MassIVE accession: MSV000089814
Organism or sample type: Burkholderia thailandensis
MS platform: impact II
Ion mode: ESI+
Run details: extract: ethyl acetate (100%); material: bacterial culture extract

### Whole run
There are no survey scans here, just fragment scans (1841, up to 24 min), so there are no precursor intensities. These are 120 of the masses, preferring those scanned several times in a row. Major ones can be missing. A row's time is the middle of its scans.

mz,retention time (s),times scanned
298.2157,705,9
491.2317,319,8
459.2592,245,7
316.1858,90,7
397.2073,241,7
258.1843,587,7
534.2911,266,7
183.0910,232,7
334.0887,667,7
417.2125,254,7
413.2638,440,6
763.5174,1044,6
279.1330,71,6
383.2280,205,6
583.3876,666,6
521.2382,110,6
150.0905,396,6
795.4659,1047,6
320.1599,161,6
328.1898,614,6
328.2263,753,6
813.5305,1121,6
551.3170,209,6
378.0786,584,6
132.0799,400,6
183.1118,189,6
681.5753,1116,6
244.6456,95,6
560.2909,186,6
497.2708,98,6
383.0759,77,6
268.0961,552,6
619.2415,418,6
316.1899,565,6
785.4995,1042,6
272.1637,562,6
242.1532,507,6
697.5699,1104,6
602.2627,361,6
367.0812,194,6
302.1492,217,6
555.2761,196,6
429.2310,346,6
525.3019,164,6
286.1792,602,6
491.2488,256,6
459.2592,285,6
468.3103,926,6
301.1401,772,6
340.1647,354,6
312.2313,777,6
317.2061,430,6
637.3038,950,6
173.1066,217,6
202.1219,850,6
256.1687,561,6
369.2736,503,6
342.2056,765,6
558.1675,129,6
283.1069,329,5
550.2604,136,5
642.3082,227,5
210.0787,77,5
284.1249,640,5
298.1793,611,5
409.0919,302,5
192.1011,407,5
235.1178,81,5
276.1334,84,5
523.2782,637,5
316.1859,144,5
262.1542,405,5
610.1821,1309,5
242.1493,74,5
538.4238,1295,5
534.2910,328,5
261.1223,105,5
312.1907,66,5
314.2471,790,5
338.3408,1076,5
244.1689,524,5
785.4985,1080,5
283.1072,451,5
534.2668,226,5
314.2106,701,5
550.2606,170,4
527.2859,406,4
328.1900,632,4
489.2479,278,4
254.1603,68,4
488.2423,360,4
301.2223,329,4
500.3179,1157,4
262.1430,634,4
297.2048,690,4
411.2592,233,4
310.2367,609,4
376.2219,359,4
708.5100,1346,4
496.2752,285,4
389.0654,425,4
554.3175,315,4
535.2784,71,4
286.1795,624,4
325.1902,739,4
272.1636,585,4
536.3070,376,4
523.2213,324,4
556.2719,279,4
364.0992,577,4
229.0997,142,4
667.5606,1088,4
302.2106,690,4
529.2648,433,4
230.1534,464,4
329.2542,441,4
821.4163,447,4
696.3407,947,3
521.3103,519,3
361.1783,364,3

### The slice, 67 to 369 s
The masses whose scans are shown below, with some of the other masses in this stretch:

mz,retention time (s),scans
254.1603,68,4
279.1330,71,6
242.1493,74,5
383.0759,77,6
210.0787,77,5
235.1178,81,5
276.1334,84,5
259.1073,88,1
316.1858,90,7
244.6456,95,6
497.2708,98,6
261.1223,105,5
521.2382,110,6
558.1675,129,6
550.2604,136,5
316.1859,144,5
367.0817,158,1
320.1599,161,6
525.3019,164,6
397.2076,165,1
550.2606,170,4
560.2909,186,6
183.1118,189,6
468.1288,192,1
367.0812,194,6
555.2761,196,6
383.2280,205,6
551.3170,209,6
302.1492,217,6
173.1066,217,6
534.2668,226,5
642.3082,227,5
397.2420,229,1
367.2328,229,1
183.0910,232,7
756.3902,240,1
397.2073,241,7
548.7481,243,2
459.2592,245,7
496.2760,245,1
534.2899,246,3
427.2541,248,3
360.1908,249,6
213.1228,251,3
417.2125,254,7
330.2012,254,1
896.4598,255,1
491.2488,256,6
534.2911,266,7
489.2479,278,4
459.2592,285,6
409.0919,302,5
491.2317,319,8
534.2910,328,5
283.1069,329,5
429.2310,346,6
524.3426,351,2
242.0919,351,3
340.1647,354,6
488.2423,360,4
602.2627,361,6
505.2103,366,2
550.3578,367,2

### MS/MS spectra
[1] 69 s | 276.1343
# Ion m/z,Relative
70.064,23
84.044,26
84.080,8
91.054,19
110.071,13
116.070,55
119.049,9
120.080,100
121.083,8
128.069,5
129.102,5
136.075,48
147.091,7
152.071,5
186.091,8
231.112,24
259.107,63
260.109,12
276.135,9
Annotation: Tentative composition C14H18N3O3+. This scan alone may not settle the call.
Peaks:
- m/z 70.064 C4H8N+
- m/z 84.044 C4H6NO+
- m/z 84.080 C5H10N+
- m/z 91.054 C7H7+
- m/z 110.071 C5H8N3+
- m/z 116.070 C5H10NO2+
- m/z 119.049 C8H7O+
- m/z 120.080 C8H10N+
- m/z 129.102 C6H13N2O+
- m/z 136.075 C8H10NO+
- m/z 147.091 C9H11N2+
- m/z 152.071 C8H10NO2+
- m/z 186.091 C12H12NO+
- m/z 231.112 C13H15N2O2+
- m/z 259.107 C14H15N2O3+
- m/z 276.135 C14H18N3O3+ precursor

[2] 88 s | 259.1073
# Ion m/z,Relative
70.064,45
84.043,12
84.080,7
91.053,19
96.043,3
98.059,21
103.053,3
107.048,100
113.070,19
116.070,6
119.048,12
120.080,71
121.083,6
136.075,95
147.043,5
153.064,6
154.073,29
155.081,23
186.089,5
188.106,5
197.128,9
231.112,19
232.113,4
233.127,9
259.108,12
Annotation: Ion C14H15N2O3+, likely [M+H]+ of C14H14N2O3; structure open.
Peaks:
- m/z 84.043 C4H6NO+
- m/z 84.080 C5H10N+
- m/z 91.053 C7H7+
- m/z 98.059 C5H8NO+
- m/z 107.048 C7H7O+
- m/z 113.070 C5H9N2O+
- m/z 116.070 C5H10NO2+
- m/z 119.048 C8H7O+
- m/z 120.080 C8H10N+
- m/z 136.075 C8H10NO+
- m/z 147.043 C9H7O2+
- m/z 154.073 C7H10N2O2+•
- m/z 155.081 C7H11N2O2+
- m/z 188.106 C12H14NO+
- m/z 231.112 C13H15N2O2+
- m/z 259.108 C14H15N2O3+ precursor

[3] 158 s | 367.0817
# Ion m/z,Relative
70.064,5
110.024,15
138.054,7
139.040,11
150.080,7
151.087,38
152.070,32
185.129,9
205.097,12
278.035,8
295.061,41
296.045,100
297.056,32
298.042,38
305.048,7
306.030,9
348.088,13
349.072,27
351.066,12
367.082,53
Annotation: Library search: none. No confident formula. Losses from the precursor: H2O to 349.072. By mass alone: 152.070 C8H10NO2+, 151.087 C8H11N2O+, 110.024 C5H4NO2+.

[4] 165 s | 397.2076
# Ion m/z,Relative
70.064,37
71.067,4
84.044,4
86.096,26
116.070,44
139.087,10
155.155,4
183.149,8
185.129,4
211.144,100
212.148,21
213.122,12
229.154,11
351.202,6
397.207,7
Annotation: Tentative composition C18H29N4O6+.
Peaks:
- m/z 70.064 C4H8N+
- m/z 86.096 C5H12N+
- m/z 116.070 C5H10NO2+
- m/z 139.087 C7H11N2O+
- m/z 155.155 C9H19N2+
- m/z 183.149 C10H19N2O+
- m/z 185.129 C9H17N2O2+
- m/z 211.144 C11H19N2O2+
- m/z 213.122 C10H17N2O3+
- m/z 229.154 C11H21N2O3+
- m/z 351.202 C17H27N4O4+
- m/z 397.207 C18H29N4O6+ precursor

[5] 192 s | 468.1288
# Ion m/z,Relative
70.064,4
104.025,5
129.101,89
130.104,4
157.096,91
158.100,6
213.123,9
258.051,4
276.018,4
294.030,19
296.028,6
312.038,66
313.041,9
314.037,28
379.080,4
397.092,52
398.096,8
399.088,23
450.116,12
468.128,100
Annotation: Ion C18H28Cl2N3O7+, likely [M+H]+ of C18H27Cl2N3O7; structure open.
Peaks:
- m/z 70.064 C4H8N+
- m/z 129.101 C6H13N2O+
- m/z 157.096 C7H13N2O2+
- m/z 213.123 C10H17N2O3+
- m/z 258.051 C11H13ClNO4+
- m/z 276.018 C11H12Cl2NO3+
- m/z 294.030 C11H14Cl2NO4+
- m/z 296.028 C8H11ClN3O7+
- m/z 312.038 C11H16Cl2NO5+
- m/z 379.080 C15H21Cl2N2O5+
- m/z 397.092 C15H23Cl2N2O6+
- m/z 468.128 C18H28Cl2N3O7+ precursor

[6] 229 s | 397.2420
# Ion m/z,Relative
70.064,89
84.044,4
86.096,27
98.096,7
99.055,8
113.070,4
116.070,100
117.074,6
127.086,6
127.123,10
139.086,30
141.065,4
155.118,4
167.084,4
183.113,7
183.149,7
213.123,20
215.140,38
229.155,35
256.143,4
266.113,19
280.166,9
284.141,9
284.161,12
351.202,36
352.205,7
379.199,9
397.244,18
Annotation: Ion C19H33N4O5+, likely [M+H]+ of C19H32N4O5; structure open.
Peaks:
- m/z 70.064 C4H8N+
- m/z 84.044 C4H6NO+
- m/z 86.096 C5H12N+
- m/z 98.096 C6H12N+
- m/z 99.055 C4H7N2O+
- m/z 116.070 C5H10NO2+
- m/z 127.086 C6H11N2O+
- m/z 127.123 C7H15N2+
- m/z 139.086 C7H11N2O+
- m/z 141.065 C6H9N2O2+
- m/z 155.118 C8H15N2O+
- m/z 183.113 C9H15N2O2+
- m/z 183.149 C10H19N2O+
- m/z 213.123 C10H17N2O3+
- m/z 229.155 C11H21N2O3+
- m/z 266.113 C12H16N3O4+
- m/z 284.161 C13H22N3O4+
- m/z 351.202 C17H27N4O4+
- m/z 397.244 C19H33N4O5+ precursor

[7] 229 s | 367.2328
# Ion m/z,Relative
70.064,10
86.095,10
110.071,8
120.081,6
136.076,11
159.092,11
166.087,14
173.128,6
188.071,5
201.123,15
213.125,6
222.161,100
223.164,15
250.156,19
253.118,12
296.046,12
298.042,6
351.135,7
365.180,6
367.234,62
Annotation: Ion C18H31N4O4+, likely [M+H]+ of C18H30N4O4; structure open.
Peaks:
- m/z 70.064 C4H8N+
- m/z 86.095 C5H12N+
- m/z 110.071 C5H8N3+
- m/z 120.081 C8H10N+
- m/z 136.076 C8H10NO+
- m/z 159.092 C10H11N2+
- m/z 166.087 C9H12NO2+
- m/z 173.128 C8H17N2O2+
- m/z 188.071 C11H10NO2+
- m/z 201.123 C9H17N2O3+
- m/z 222.161 C14H22O2+•
- m/z 250.156 C15H22O3+•
- m/z 253.118 C12H17N2O4+
- m/z 367.234 C18H31N4O4+ precursor

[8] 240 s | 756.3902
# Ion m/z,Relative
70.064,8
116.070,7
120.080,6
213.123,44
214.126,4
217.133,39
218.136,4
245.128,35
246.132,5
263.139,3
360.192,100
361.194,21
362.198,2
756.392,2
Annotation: Tentative composition C37H54N7O10+. Class: Polypeptides.
Peaks:
- m/z 116.070 C5H10NO2+
- m/z 120.080 C8H10N+
- m/z 213.123 C10H17N2O3+
- m/z 217.133 C13H17N2O+
- m/z 245.128 C14H17N2O2+
- m/z 756.392 C37H54N7O10+ precursor

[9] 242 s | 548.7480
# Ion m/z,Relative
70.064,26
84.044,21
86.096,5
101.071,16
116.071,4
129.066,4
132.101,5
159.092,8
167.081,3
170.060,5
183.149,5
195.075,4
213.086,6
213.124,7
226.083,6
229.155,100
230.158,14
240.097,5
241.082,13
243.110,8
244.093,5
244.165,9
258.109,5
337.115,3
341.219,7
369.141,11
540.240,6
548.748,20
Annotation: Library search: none. No confident formula. By mass alone: 101.071 C4H9N2O+, 86.096 C5H12N+, 84.044 C4H6NO+. Commonly read as 84.044 (glutamate or glutamine fragment), though other structures fit.

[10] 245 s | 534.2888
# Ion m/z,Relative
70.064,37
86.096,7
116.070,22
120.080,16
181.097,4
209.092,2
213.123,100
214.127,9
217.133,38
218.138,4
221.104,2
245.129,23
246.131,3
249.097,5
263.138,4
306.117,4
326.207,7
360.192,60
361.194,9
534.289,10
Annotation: Ion C26H40N5O7+, likely [M+H]+ of C26H39N5O7; structure open. This scan alone may not settle the call.
Peaks:
- m/z 70.064 C4H8N+
- m/z 86.096 C5H12N+
- m/z 116.070 C5H10NO2+
- m/z 120.080 C8H10N+
- m/z 213.123 C10H17N2O3+
- m/z 217.133 C13H17N2O+
- m/z 245.129 C14H17N2O2+
- m/z 326.207 C16H28N3O4+
- m/z 360.192 C19H26N3O4+
- m/z 534.289 C26H40N5O7+ precursor

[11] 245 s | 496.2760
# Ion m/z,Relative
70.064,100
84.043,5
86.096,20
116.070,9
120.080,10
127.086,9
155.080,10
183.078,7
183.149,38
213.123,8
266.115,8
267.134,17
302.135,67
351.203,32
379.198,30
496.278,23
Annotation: Ion C23H38N5O7+, likely [M+H]+ of C23H37N5O7; structure open.
Peaks:
- m/z 70.064 C4H8N+
- m/z 86.096 C5H12N+
- m/z 116.070 C5H10NO2+
- m/z 120.080 C8H10N+
- m/z 127.086 C6H11N2O+
- m/z 183.149 C10H19N2O+
- m/z 213.123 C10H17N2O3+
- m/z 267.134 C13H19N2O4+
- m/z 302.135 C12H20N3O6+
- m/z 351.203 C17H27N4O4+
- m/z 496.278 C23H38N5O7+ precursor
Structure candidates for C23H37N5O7 [M+H]+, most likely first:
- CCC(C)C(NC(=O)C1CCCN1C(=O)CNC(=O)C1CCC(=O)N1)C(=O)NC(C(=O)O)C(C)C (in silico): 0.08
- CC(C)CC(NC(=O)C1CCCN1C(=O)CNC(=O)C1CCC(=O)N1)C(=O)NC(C(=O)O)C(C)C (in silico): 0.06
- none of these: 0.86

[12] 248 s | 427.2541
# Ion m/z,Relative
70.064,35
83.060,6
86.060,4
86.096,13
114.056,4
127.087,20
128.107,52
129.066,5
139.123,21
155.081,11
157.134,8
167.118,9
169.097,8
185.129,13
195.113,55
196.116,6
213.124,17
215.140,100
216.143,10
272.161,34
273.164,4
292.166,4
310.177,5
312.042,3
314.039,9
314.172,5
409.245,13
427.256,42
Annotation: Ion C20H35N4O6+, likely [M+H]+ of C20H34N4O6; structure open.
Peaks:
- m/z 70.064 C4H8N+
- m/z 83.060 C4H7N2+
- m/z 86.060 C4H8NO+
- m/z 86.096 C5H12N+
- m/z 127.087 C6H11N2O+
- m/z 128.107 C7H14NO+
- m/z 129.066 C5H9N2O2+
- m/z 139.123 C8H15N2+
- m/z 155.081 C7H11N2O2+
- m/z 157.134 C8H17N2O+
- m/z 167.118 C9H15N2O+
- m/z 169.097 C8H13N2O2+
- m/z 185.129 C9H17N2O2+
- m/z 195.113 C10H15N2O2+
- m/z 427.256 C20H35N4O6+ precursor
Structure candidates for C20H34N4O6 [M+H]+, most likely first:
- CC(=O)NC(CC(C)C)C(=O)NCC(=O)N1CCCC1C(=O)NC(C(=O)O)C(C)C (in silico): 0.12
- none of these: 0.88

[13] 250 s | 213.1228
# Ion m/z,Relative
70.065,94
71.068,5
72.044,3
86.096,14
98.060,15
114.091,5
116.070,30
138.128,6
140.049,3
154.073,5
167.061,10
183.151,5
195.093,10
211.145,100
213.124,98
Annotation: Ion C10H17N2O3+, likely [M+H]+ of C10H16N2O3; structure open.
Peaks:
- m/z 70.065 C4H8N+
- m/z 86.096 C5H12N+
- m/z 98.060 C5H8NO+
- m/z 114.091 C6H12NO+
- m/z 116.070 C5H10NO2+
- m/z 138.128 C9H16N+
- m/z 213.124 C10H17N2O3+ precursor
Structure candidates for C10H16N2O3 [M+H]+, most likely first:
- Pro-Pro, O=C(O)C1CCCN1C(=O)C1CCCN1: 0.49
- none of these: 0.51

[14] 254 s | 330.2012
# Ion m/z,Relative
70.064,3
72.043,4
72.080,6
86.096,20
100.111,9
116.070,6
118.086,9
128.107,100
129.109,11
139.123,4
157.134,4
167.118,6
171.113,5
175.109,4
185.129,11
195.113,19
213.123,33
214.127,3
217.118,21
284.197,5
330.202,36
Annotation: Ion C15H28N3O5+, likely [M+H]+ of C15H27N3O5; structure open. Class: Carboxylic acids and derivatives.
Peaks:
- m/z 72.080 C4H10N+
- m/z 86.096 C5H12N+
- m/z 100.111 C6H14N+
- m/z 116.070 C5H10NO2+
- m/z 118.086 C5H12NO2+
- m/z 128.107 C7H14NO+
- m/z 167.118 C9H15N2O+
- m/z 171.113 C8H15N2O2+
- m/z 185.129 C9H17N2O2+
- m/z 195.113 C10H15N2O2+
- m/z 213.123 C10H17N2O3+
- m/z 217.118 C9H17N2O4+
- m/z 284.197 C14H26N3O3+
- m/z 330.202 C15H28N3O5+ precursor

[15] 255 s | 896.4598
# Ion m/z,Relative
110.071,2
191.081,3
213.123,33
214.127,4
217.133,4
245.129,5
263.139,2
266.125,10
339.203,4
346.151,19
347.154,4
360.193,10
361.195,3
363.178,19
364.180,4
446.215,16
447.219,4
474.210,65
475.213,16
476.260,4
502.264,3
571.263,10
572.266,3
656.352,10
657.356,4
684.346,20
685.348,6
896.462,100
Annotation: Tentative composition C42H62N11O11+.
Peaks:
- m/z 191.081 C10H11N2O2+
- m/z 213.123 C10H17N2O3+
- m/z 217.133 C13H17N2O+
- m/z 245.129 C14H17N2O2+
- m/z 266.125 C11H16N5O3+
- m/z 446.215 C20H28N7O5+
- m/z 896.462 C42H62N11O11+ precursor

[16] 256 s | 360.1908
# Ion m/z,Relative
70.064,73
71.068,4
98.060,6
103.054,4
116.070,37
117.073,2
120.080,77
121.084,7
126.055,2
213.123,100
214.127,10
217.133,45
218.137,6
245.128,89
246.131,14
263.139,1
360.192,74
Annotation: [M+H]+ of C19H25N3O4; probably Phe-Pro-Pro, NC(Cc1ccccc1)C(=O)N1CCCC1C(=O)N1CCCC1C(=O)O or a near isomer. Class: Polypeptides.
Peaks:
- m/z 70.064 C4H8N+
- m/z 98.060 C5H8NO+
- m/z 103.054 C8H7+
- m/z 116.070 C5H10NO2+
- m/z 120.080 C8H10N+
- m/z 213.123 C10H17N2O3+
- m/z 217.133 C13H17N2O+
- m/z 245.128 C14H17N2O2+
- m/z 360.192 C19H26N3O4+ precursor

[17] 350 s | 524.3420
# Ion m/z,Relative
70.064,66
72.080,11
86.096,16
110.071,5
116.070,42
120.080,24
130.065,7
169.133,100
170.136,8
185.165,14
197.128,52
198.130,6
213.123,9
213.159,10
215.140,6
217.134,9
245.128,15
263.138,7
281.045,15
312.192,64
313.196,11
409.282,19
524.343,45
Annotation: Ion C26H46N5O6+, likely [M+H]+ of C26H45N5O6; structure open. Class: Polypeptides.
Peaks:
- m/z 70.064 C4H8N+
- m/z 72.080 C4H10N+
- m/z 86.096 C5H12N+
- m/z 110.071 C5H8N3+
- m/z 116.070 C5H10NO2+
- m/z 120.080 C8H10N+
- m/z 130.065 C9H8N+
- m/z 169.133 C9H17N2O+
- m/z 185.165 C10H21N2O+
- m/z 197.128 C10H17N2O2+
- m/z 213.123 C10H17N2O3+
- m/z 213.159 C11H21N2O2+
- m/z 215.140 C10H19N2O3+
- m/z 217.134 C13H17N2O+
- m/z 245.128 C14H17N2O2+
- m/z 263.138 C14H19N2O3+
- m/z 312.192 C15H26N3O4+
- m/z 524.343 C26H46N5O6+ precursor
Structure candidates for C26H45N5O6 [M+H]+, most likely first:
- CC(C)CC(NC(=O)C(N)C(C)C)C(=O)N1CCCC1C(=O)NC(C(=O)N1CCCC1C(=O)O)C(C)C: 0.58
- CCC(C)C(NC(=O)C(N)C(C)C)C(=O)N1CCCC1C(=O)NC(C(=O)N1CCCC1C(=O)O)C(C)C (in silico): 0.03
- none of these: 0.39

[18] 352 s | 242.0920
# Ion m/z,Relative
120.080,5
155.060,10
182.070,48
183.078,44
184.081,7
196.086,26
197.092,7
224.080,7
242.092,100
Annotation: Ion C13H12N3O2+, likely [M+H]+ of C13H11N3O2; structure open.
Peaks:
- m/z 155.060 C10H7N2+
- m/z 182.070 C11H8N3+
- m/z 183.078 C11H9N3+•
- m/z 196.086 C12H10N3+
- m/z 242.092 C13H12N3O2+ precursor

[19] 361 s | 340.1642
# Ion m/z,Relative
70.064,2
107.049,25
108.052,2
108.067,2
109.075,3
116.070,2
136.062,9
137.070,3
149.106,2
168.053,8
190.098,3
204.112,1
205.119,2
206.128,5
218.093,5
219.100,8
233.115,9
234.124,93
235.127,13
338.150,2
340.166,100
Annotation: Ion C19H22N3O3+, likely [M+H]+ of C19H21N3O3; structure open.
Peaks:
- m/z 107.049 C7H7O+
- m/z 206.128 C11H16N3O+
- m/z 218.093 C11H12N3O2+
- m/z 219.100 C13H15O3+
- m/z 234.124 C12H16N3O2+
- m/z 340.166 C19H22N3O3+ precursor

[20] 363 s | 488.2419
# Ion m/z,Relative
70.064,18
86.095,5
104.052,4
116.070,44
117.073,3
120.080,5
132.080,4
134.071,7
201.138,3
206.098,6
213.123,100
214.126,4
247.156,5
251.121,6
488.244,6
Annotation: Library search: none. No confident formula. By mass alone: 134.071 C7H8N3+, 116.070 C5H10NO2+.

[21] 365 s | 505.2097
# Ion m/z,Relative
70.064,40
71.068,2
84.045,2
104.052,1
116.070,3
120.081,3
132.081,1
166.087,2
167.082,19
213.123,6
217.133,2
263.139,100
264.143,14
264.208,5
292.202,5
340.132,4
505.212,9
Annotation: Ion C24H33N4O6S+, likely [M+H]+ of C24H32N4O6S; structure open.
Peaks:
- m/z 70.064 C4H8N+
- m/z 167.082 C8H11N2O2+
- m/z 213.123 C10H17N2O3+
- m/z 263.139 C14H19N2O3+
- m/z 505.212 C24H33N4O6S+ precursor
Structure candidates for C24H32N4O6S [M+H]+, most likely first:
- CSCCC(NC(=O)C1CCC(=O)N1)C(=O)N1CCCC1C(=O)NC(Cc1ccccc1)C(=O)O (in silico): 0.20
- none of these: 0.80

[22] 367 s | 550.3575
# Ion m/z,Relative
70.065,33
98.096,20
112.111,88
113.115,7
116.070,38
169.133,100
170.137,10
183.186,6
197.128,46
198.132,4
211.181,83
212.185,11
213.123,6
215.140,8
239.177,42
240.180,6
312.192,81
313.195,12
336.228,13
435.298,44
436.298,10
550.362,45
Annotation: Ion C28H48N5O6+, likely [M+H]+ of C28H47N5O6; structure open.
Peaks:
- m/z 70.065 C4H8N+
- m/z 98.096 C6H12N+
- m/z 112.111 C7H14N+
- m/z 116.070 C5H10NO2+
- m/z 169.133 C9H17N2O+
- m/z 197.128 C10H17N2O2+
- m/z 211.181 C12H23N2O+
- m/z 213.123 C10H17N2O3+
- m/z 336.228 C18H30N3O3+
- m/z 550.362 C28H48N5O6+ precursor

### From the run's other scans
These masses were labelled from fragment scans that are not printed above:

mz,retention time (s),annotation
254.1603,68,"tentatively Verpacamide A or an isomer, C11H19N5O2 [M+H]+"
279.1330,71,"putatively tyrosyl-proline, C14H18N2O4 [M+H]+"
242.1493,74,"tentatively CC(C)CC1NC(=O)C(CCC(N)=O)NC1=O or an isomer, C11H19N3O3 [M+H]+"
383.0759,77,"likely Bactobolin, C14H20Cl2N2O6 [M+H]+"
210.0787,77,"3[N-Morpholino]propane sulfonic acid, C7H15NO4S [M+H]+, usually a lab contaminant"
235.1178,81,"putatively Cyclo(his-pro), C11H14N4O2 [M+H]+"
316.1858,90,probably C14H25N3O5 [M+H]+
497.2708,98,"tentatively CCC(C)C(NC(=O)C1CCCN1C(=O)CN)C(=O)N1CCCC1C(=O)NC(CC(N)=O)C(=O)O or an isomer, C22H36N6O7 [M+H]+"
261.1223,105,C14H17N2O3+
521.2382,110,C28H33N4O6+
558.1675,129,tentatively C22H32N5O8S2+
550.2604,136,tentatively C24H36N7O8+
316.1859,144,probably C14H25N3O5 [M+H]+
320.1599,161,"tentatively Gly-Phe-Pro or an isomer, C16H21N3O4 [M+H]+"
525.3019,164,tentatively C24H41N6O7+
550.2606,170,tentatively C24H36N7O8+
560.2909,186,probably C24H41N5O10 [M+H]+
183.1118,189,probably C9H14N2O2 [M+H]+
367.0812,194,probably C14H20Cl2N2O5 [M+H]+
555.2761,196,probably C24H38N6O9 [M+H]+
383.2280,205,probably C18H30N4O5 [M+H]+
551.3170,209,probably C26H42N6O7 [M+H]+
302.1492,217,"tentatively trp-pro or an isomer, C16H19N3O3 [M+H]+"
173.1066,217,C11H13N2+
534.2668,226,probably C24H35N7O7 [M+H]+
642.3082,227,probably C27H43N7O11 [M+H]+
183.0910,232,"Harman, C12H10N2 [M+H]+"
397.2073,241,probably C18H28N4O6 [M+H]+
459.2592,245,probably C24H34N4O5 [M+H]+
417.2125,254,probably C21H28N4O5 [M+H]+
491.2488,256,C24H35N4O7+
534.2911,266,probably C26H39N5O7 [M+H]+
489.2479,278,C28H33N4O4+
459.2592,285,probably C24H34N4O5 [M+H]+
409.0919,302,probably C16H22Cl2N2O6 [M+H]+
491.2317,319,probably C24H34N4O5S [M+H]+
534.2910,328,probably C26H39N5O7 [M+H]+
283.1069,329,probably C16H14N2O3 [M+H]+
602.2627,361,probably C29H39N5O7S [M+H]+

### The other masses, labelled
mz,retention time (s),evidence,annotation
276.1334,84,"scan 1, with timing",probably [M+NH4]+ of the molecule that gives 259.1073 (C14H14N2O3)
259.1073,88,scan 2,probably C14H14N2O3 [M+H]+
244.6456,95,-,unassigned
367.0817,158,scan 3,unassigned
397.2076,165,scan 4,tentatively C18H29N4O6+
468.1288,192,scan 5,probably C18H27Cl2N3O7 [M+H]+
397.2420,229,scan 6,probably C19H32N4O5 [M+H]+
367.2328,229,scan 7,probably C18H30N4O4 [M+H]+
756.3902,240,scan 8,tentatively C37H54N7O10+
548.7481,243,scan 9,unassigned
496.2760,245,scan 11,probably C23H37N5O7 [M+H]+
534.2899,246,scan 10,probably C26H39N5O7 [M+H]+
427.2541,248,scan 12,probably C20H34N4O6 [M+H]+
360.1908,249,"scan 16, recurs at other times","likely Phe-Pro-Pro or an isomer, C19H25N3O4 [M+H]+ (perhaps background, or a peak's tail)"
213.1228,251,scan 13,probably C10H16N2O3 [M+H]+
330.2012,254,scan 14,probably C15H27N3O5 [M+H]+
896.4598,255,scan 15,tentatively C42H62N11O11+
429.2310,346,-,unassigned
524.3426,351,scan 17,probably C26H45N5O6 [M+H]+
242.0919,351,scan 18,probably C13H11N3O2 [M+H]+
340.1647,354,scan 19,probably C19H21N3O3 [M+H]+
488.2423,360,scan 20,unassigned
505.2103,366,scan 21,probably C24H32N4O6S [M+H]+
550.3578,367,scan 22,probably C28H47N5O6 [M+H]+

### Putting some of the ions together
- At 88 s, 2 masses probably come from one molecule, C14H14N2O3: 259.1073 [M+H]+ and 276.1334 [M+NH4]+.